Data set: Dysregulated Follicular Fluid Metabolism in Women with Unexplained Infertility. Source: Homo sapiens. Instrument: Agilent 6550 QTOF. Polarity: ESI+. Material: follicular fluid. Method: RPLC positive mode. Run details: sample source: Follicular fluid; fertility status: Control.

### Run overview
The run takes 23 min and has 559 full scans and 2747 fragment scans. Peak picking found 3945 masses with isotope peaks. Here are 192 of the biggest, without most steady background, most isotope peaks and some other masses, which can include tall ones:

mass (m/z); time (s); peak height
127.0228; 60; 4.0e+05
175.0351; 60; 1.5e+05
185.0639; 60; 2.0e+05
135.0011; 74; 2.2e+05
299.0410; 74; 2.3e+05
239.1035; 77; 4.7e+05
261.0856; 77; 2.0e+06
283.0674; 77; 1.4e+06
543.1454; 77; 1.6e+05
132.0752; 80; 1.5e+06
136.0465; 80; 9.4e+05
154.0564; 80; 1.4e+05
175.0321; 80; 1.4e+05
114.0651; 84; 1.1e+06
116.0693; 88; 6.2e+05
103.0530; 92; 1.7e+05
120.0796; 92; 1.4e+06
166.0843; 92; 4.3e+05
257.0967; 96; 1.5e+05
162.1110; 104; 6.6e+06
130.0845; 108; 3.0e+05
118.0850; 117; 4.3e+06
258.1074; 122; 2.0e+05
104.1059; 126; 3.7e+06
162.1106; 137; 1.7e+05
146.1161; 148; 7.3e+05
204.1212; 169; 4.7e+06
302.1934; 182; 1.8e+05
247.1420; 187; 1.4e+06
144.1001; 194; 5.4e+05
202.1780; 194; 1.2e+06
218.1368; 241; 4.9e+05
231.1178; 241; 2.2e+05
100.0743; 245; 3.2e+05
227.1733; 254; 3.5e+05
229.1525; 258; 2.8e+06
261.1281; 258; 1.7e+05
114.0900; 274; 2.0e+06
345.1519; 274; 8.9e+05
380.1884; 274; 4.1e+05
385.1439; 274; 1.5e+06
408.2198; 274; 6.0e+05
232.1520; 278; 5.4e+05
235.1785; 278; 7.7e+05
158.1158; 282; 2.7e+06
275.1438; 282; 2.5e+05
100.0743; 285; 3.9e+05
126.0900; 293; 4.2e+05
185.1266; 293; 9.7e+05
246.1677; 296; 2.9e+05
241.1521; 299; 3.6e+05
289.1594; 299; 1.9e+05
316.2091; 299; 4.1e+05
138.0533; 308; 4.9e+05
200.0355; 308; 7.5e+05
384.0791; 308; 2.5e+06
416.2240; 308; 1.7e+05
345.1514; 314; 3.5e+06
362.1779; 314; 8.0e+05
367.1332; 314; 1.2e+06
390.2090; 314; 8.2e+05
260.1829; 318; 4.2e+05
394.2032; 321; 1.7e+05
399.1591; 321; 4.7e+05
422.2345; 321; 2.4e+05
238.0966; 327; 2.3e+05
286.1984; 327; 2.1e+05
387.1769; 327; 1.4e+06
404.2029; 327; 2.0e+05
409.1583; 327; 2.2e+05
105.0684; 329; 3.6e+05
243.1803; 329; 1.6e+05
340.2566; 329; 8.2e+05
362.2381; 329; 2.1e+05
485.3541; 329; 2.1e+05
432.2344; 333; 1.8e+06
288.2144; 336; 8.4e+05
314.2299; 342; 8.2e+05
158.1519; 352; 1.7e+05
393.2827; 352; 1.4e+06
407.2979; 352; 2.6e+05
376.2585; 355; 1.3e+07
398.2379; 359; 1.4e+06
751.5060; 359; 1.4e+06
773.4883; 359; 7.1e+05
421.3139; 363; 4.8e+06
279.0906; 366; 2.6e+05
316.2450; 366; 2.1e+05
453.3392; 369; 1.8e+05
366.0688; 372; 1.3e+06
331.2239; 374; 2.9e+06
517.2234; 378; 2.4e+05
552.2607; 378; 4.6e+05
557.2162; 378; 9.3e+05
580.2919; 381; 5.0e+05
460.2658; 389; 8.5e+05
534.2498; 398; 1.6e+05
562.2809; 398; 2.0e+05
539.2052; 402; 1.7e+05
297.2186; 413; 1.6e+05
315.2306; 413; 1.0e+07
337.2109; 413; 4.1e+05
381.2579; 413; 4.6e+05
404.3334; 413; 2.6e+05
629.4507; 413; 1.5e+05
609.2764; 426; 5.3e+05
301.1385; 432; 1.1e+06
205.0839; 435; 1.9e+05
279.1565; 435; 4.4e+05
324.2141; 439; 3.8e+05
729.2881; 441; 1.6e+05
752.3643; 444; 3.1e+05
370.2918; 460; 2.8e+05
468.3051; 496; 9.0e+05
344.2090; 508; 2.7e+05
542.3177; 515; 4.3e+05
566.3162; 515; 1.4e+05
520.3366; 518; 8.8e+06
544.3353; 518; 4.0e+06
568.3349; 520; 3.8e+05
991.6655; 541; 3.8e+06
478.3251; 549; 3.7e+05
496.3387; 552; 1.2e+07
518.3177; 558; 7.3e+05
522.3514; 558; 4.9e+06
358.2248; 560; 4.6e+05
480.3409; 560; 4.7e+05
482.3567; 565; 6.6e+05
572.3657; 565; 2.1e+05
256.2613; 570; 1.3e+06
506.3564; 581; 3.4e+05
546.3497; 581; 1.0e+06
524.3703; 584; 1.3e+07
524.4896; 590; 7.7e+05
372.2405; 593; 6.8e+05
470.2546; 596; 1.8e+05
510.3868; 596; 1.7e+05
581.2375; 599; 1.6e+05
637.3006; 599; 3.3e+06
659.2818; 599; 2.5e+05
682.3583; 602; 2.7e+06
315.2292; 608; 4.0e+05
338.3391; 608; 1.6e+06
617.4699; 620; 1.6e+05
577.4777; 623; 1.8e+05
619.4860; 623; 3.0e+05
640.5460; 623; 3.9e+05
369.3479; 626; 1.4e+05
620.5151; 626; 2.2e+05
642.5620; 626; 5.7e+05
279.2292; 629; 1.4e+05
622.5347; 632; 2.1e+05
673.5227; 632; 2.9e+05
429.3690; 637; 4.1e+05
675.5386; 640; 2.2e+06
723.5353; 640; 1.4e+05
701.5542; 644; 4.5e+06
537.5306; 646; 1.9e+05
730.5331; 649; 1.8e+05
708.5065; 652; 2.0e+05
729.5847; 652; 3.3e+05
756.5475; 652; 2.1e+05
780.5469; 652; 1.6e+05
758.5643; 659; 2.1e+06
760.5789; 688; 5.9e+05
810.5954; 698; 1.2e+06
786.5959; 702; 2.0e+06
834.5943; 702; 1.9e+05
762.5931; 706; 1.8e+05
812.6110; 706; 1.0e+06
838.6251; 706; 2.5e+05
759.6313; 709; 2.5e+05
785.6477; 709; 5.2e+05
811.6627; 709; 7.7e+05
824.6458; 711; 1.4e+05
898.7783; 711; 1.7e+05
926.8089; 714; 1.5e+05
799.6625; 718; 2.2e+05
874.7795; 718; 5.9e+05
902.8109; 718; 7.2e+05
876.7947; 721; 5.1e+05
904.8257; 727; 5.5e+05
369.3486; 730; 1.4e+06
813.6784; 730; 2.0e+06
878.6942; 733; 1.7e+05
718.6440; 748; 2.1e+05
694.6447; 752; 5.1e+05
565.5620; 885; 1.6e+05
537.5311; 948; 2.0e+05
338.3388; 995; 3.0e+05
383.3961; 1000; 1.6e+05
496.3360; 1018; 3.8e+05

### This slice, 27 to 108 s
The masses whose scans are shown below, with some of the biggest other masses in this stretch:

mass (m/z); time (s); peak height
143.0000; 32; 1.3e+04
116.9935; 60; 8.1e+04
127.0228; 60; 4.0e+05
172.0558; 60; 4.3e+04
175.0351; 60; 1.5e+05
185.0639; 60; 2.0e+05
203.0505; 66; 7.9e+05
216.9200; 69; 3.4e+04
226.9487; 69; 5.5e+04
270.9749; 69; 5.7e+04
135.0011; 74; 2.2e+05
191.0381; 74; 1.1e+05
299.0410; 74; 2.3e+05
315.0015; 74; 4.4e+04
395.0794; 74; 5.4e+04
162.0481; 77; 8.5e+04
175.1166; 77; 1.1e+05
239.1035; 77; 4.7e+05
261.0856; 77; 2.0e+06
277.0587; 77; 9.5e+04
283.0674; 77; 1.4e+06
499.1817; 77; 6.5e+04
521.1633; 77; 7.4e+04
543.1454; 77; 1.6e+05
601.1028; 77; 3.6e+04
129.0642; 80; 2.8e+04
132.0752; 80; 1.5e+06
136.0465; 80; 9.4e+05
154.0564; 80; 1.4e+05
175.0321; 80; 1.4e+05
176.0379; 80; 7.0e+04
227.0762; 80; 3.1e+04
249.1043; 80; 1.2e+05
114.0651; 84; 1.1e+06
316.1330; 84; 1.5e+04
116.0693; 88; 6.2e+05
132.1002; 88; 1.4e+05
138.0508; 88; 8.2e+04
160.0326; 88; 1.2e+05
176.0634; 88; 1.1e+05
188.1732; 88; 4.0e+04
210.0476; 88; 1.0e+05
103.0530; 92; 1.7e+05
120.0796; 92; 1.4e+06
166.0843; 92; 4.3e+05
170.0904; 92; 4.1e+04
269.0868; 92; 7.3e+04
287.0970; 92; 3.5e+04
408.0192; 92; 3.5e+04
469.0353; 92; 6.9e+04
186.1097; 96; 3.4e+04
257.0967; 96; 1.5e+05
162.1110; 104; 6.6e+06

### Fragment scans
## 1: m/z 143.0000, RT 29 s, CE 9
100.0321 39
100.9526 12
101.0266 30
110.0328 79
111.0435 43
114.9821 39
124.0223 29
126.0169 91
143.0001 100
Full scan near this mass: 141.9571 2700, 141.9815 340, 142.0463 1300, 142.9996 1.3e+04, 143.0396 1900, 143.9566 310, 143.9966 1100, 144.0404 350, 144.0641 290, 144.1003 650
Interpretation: Neutral losses: C3H6 to 100.9526. Formula: undetermined. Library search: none.

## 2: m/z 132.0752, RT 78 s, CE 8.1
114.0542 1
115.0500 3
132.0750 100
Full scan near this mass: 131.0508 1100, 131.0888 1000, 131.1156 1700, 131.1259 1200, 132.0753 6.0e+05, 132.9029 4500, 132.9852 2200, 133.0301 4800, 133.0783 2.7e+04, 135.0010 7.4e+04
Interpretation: Composition C4H10N3O2+; not identified further. A better scan would help confirm this.

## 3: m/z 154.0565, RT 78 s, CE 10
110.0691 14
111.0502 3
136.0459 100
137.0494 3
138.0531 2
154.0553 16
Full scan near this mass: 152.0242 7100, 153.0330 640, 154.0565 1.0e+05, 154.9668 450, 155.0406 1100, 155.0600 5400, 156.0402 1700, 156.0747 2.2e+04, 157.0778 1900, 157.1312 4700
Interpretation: Comes out with scan 2, and together they fit one molecule, C4H9N3O2, as [M+H]+ there and [M+Na]+ here. So this ion is probably C4H9N3NaO2+.
Structure candidates for C4H9N3O2 [M+Na]+, most likely first: Creatine, CN(CC(=O)O)C(=N)N: 0.38; triazinane-4-carboxylic acid, O=C(O)C1CCNNN1: 0.03; something else: 0.59
Assigned peaks: m/z 154.0553 precursor; m/z 136.0459 C4H7N3NaO+ loss of H2O

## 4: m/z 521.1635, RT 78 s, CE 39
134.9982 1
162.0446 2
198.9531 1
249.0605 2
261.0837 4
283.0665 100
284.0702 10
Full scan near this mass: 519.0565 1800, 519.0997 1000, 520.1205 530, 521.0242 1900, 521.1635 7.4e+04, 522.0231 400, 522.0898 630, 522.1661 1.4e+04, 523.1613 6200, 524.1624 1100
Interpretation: Tentative formulas, best first: C24H30N2O9P+ 0.17. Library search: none.

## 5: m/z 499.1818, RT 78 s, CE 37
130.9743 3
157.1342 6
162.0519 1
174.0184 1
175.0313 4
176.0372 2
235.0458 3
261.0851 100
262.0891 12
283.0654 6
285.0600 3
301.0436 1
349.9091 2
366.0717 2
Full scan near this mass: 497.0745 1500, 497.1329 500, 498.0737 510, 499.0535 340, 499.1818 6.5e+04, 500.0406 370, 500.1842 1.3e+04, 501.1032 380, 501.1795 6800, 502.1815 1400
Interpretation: Tentative composition C16H36N4NaO8S2+.
Assigned peaks: m/z 283.0654 C5H16N4NaO6S+

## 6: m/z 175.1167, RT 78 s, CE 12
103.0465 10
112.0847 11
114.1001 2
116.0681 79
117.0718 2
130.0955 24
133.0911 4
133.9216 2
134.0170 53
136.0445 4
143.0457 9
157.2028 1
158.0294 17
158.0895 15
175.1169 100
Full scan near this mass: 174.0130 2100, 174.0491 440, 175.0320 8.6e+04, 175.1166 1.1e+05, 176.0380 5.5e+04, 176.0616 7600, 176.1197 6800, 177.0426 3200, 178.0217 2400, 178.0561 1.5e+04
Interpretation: [M+H]+ of C6H14N4O2; best candidate, uncertain: Arginine, NC(N)=NCCCC(N)C(=O)O. Likely class: Carboxylic acids and derivatives.
Structure candidates for C6H14N4O2 [M+H]+, most likely first: Arginine, NC(N)=NCCCC(N)C(=O)O: 0.56; 3-amino-5-(diaminomethylideneamino)pentanoic acid, N=C(N)NCCC(N)CC(=O)O: 0.03; something else: 0.41
Assigned peaks: m/z 175.1169 precursor; m/z 130.0955 C5H12N3O+ loss of CH3NO; m/z 112.0847 C5H10N3+ loss of CH5NO2

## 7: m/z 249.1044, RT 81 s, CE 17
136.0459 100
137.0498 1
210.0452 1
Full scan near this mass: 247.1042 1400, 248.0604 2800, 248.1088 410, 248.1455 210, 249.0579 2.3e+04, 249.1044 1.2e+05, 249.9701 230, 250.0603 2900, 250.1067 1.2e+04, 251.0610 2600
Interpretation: Composition C8H14N6NaO2+; not identified further. Another ion of the same compound would help confirm this.
Assigned peaks: m/z 136.0459 C4H7N3NaO+

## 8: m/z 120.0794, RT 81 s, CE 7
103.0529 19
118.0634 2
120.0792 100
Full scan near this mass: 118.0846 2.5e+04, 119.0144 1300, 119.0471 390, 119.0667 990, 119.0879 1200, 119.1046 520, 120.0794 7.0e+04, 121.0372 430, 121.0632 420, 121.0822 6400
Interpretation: Tentative composition C8H10N+. Possibly formed in the source.
Assigned peaks: m/z 120.0792 precursor; m/z 103.0529 C8H7+ loss of NH3

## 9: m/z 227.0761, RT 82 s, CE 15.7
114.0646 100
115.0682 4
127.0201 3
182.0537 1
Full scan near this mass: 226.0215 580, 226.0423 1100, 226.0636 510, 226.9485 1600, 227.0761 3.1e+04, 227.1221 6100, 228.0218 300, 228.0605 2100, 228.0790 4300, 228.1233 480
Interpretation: Tentative composition C11H12N2NaO2+. Another ion of the same compound would help confirm this.

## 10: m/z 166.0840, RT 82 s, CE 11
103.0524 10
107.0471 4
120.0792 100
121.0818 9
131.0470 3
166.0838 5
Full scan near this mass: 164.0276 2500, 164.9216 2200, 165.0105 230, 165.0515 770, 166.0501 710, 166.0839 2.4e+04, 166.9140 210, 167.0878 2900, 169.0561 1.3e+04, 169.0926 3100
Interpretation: C9H11NO2, seen as [M+H]+; assigned to Phenylalanine, NC(Cc1ccccc1)C(=O)O.
Structure candidates for C9H11NO2 [M+H]+, most likely first: Phenylalanine, NC(Cc1ccccc1)C(=O)O: 0.94; something else: 0.06
Assigned peaks: m/z 166.0838 precursor; m/z 120.0792 C8H10N+ phenylalanine immonium; m/z 107.0471 C7H7O+ loss of C2H5NO; m/z 103.0524 C8H7+ loss of CH5NO2

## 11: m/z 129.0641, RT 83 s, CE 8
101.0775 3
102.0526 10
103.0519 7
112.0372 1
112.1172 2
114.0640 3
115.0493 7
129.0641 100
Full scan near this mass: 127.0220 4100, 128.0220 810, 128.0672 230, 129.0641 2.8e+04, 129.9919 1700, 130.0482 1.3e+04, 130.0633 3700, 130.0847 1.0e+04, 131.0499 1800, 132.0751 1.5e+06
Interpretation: Neutral losses: NH3 to 112.0372, HCN to 102.0526. Low-mass fragments fit 112.0372 C5H6NO2+. Formula: undetermined. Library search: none.

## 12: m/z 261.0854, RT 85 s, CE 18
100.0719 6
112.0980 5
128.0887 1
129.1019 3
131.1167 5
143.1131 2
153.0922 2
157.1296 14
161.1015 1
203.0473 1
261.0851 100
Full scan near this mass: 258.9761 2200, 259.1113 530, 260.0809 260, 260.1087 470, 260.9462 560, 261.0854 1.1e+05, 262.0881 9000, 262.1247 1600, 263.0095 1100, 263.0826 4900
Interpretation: Composition C8H18N2NaO4S+; not identified further. A better scan would help confirm this.

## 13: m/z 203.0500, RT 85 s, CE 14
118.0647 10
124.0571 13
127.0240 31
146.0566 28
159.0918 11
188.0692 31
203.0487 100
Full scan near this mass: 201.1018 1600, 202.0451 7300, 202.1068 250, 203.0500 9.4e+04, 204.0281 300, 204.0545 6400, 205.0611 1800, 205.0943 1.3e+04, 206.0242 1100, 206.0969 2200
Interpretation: Likely calcium adduct ion: CaC6H15N2OS+.

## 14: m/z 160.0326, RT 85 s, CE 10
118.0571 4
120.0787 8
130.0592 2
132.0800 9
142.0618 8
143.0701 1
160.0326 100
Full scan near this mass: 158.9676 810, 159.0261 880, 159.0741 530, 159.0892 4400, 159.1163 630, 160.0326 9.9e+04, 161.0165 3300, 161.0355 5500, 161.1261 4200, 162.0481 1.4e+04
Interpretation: Formula: undetermined. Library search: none.

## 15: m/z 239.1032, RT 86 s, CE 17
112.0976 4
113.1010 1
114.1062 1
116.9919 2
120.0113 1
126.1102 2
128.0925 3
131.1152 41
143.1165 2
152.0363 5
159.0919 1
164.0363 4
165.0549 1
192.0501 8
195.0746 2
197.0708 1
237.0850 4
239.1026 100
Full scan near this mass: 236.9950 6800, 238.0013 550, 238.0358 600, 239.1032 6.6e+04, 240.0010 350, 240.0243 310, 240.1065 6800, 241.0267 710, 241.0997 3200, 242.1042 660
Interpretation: Appears at about the same time as scan 12, and the two masses fit one molecule, C8H18N2O4S, as [M+Na]+ there and [M+H]+ here. That would make the ion C8H19N2O4S+.

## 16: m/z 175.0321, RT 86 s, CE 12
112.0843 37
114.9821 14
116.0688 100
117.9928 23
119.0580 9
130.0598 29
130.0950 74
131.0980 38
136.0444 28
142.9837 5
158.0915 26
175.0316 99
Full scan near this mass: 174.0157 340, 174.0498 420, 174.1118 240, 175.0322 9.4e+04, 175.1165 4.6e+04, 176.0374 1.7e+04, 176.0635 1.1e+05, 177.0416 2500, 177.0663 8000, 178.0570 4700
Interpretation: Formula: undetermined. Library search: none.

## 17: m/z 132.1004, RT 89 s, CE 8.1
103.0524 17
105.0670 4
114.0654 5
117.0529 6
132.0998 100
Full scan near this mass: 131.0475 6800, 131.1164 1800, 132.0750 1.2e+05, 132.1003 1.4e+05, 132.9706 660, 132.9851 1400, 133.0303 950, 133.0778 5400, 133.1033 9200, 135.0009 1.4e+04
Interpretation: Composition C6H14NO2+; not identified further. A better scan would help confirm this.

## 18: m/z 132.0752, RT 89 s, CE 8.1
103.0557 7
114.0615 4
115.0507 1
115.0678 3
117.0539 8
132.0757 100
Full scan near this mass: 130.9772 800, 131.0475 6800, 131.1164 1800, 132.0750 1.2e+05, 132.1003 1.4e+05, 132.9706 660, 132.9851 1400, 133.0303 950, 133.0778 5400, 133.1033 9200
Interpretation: Tentative composition C4H10N3O2+. The spectrum may be mixed.

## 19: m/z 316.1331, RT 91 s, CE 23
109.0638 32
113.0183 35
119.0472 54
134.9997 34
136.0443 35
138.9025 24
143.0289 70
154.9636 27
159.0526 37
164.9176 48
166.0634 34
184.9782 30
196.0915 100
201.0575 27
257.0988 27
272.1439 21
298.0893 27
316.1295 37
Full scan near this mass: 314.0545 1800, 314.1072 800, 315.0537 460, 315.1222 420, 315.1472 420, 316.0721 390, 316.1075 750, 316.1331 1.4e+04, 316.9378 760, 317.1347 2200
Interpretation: Tentative composition C12H23NNaO7+. The call may need more than this one scan.

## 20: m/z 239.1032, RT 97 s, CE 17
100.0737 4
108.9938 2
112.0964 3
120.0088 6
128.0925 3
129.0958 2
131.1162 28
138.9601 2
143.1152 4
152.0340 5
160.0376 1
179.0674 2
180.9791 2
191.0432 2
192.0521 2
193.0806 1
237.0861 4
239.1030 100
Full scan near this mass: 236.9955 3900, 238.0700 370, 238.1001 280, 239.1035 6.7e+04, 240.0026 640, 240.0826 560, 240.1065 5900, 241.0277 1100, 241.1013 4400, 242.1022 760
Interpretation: Appears at about the same time as scan 12, and the two masses fit one molecule, C8H18N2O4S, as [M+Na]+ there and [M+H]+ here. Likely 4-(2-Hydroxyethyl)-1-piperazineethanesulfonic acid, O=S(=O)(O)CCN1CCN(CCO)CC1 (C8H18N2O4S, [M+H]+). Likely class: Diazinanes. A better scan would help confirm this.
Structure candidates for C8H18N2O4S [M+H]+, most likely first: 4-(2-Hydroxyethyl)-1-piperazineethanesulfonic acid, O=S(=O)(O)CCN1CCN(CCO)CC1: 0.75; something else: 0.25
Assigned peaks: m/z 239.1030 precursor; m/z 143.1152 C7H15N2O+ from *CN1CCN(CCO)CC1; m/z 131.1162 C6H15N2O+ from *N1CCN(CCO)CC1; m/z 108.9938 C2H5O3S+; m/z 100.0737 C5H10NO+

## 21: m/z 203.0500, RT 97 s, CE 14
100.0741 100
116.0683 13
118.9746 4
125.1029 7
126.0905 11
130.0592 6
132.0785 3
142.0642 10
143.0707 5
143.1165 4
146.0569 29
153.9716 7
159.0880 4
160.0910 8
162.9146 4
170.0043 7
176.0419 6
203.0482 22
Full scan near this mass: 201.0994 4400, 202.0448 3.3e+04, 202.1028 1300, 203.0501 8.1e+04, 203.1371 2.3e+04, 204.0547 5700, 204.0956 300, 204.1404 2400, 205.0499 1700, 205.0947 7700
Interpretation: Tentative composition C6H12NaO6+. The call may need more than this one scan.

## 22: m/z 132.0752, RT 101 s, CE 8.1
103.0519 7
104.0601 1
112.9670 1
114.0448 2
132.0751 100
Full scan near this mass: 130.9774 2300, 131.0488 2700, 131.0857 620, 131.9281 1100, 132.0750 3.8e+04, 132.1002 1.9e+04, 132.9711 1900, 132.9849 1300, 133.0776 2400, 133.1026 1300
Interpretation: Tentative composition C4H10N3O2+.

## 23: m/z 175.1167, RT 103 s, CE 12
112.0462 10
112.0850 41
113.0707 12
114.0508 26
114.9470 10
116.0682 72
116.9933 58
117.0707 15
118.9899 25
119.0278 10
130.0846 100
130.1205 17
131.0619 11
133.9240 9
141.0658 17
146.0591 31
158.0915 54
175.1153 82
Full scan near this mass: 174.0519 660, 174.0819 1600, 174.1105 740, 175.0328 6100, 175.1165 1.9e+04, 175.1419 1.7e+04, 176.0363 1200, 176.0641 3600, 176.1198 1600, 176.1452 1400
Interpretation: Low-mass fragments fit 112.0850 C5H10N3+. Formula: undetermined. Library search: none. The spectrum may be mixed.

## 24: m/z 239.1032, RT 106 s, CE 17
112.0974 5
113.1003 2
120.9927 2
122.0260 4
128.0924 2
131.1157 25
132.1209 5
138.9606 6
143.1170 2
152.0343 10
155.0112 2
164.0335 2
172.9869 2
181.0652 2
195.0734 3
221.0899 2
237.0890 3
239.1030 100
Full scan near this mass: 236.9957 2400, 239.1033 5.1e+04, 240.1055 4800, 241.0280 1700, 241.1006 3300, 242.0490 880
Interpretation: This mass peaks at the same time as that of scan 12, and the two masses fit one molecule, C8H18N2O4S, as [M+Na]+ there and [M+H]+ here. Likely 4-(2-Hydroxyethyl)-1-piperazineethanesulfonic acid, O=S(=O)(O)CCN1CCN(CCO)CC1 (C8H18N2O4S, [M+H]+). A better scan would help confirm this.
Structure candidates for C8H18N2O4S [M+H]+, most likely first: 4-(2-Hydroxyethyl)-1-piperazineethanesulfonic acid, O=S(=O)(O)CCN1CCN(CCO)CC1: 0.79; something else: 0.21
Assigned peaks: m/z 239.1030 precursor; m/z 155.0112 C2H7N2O4S+ loss of C6H12; m/z 143.1170 C7H15N2O+ from *CN1CCN(CCO)CC1; m/z 131.1157 C6H15N2O+ from *N1CCN(CCO)CC1; m/z 122.0260 C3H8NO2S+

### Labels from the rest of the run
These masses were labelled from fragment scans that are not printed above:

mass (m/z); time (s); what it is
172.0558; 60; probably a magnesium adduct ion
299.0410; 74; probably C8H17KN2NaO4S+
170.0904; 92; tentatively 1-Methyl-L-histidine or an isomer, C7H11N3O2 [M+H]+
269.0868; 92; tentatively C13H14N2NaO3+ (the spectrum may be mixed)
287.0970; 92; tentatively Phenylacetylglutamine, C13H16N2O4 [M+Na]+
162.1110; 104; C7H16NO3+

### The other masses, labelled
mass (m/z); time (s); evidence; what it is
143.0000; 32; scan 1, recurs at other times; unknown (perhaps background, or a peak's tail)
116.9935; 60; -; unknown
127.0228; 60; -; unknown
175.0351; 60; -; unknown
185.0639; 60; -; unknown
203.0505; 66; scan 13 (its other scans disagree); probably a calcium adduct ion
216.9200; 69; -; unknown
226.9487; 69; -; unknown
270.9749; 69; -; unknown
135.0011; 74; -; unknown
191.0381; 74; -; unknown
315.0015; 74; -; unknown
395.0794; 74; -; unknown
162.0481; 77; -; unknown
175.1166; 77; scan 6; tentatively Arginine, C6H14N4O2 [M+H]+
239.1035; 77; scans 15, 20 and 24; likely 4-(2-Hydroxyethyl)-1-piperazineethanesulfonic acid, C8H18N2O4S [M+H]+, usually a lab contaminant
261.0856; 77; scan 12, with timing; probably [M+Na]+ of the molecule that gives 239.1035 (C8H18N2O4S), usually a lab contaminant
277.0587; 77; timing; probably [M+K]+ of the molecule that gives 239.1035 (C8H18N2O4S), usually a lab contaminant
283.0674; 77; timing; probably [M+2Na-H]+ of the molecule that gives 239.1035 (C8H18N2O4S), usually a lab contaminant
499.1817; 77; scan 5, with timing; probably [2M+Na]+ of the molecule that gives 239.1035 (C8H18N2O4S), usually a lab contaminant
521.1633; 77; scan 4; unknown
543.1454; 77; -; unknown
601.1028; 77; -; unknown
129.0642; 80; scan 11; unknown
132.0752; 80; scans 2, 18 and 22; probably C4H10N3O2+, which with 154.0564 and 176.0379 fits [M+H]+ of C4H9N3O2
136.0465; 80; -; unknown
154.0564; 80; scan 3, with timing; probably [M+Na]+ of the molecule that gives 132.0752 (C4H9N3O2)
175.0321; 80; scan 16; unknown
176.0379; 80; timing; probably [M+2Na-H]+ of the molecule that gives 132.0752 (C4H9N3O2)
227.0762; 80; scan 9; tentatively C11H12N2NaO2+
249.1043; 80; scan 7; probably C8H14N6NaO2+
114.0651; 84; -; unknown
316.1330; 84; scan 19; tentatively C12H23NNaO7+
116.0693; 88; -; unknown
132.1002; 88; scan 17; probably C6H14NO2+
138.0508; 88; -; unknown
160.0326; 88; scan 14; unknown
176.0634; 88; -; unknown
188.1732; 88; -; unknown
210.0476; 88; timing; probably [M+2Na-H]+ of the molecule that gives 166.0843 (Phenylalanine)
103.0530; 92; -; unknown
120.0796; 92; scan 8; tentatively C8H10N+
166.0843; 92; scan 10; Phenylalanine, C9H11NO2 [M+H]+
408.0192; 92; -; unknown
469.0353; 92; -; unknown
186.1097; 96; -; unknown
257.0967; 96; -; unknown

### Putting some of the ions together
- At 77 s, 5 masses probably come from one molecule, likely 4-(2-Hydroxyethyl)-1-piperazineethanesulfonic acid (C8H18N2O4S), usually a lab contaminant: 239.1035 [M+H]+, 261.0856 [M+Na]+, 277.0587 [M+K]+, 283.0674 [M+2Na-H]+ and 499.1817 [2M+Na]+.
- At 80 s, 3 masses probably come from one molecule, C4H9N3O2: 132.0752 [M+H]+, 154.0564 [M+Na]+ and 176.0379 [M+2Na-H]+.
- At 92 s, 2 masses probably come from one molecule, Phenylalanine (C9H11NO2): 166.0843 [M+H]+ and 210.0476 [M+2Na-H]+.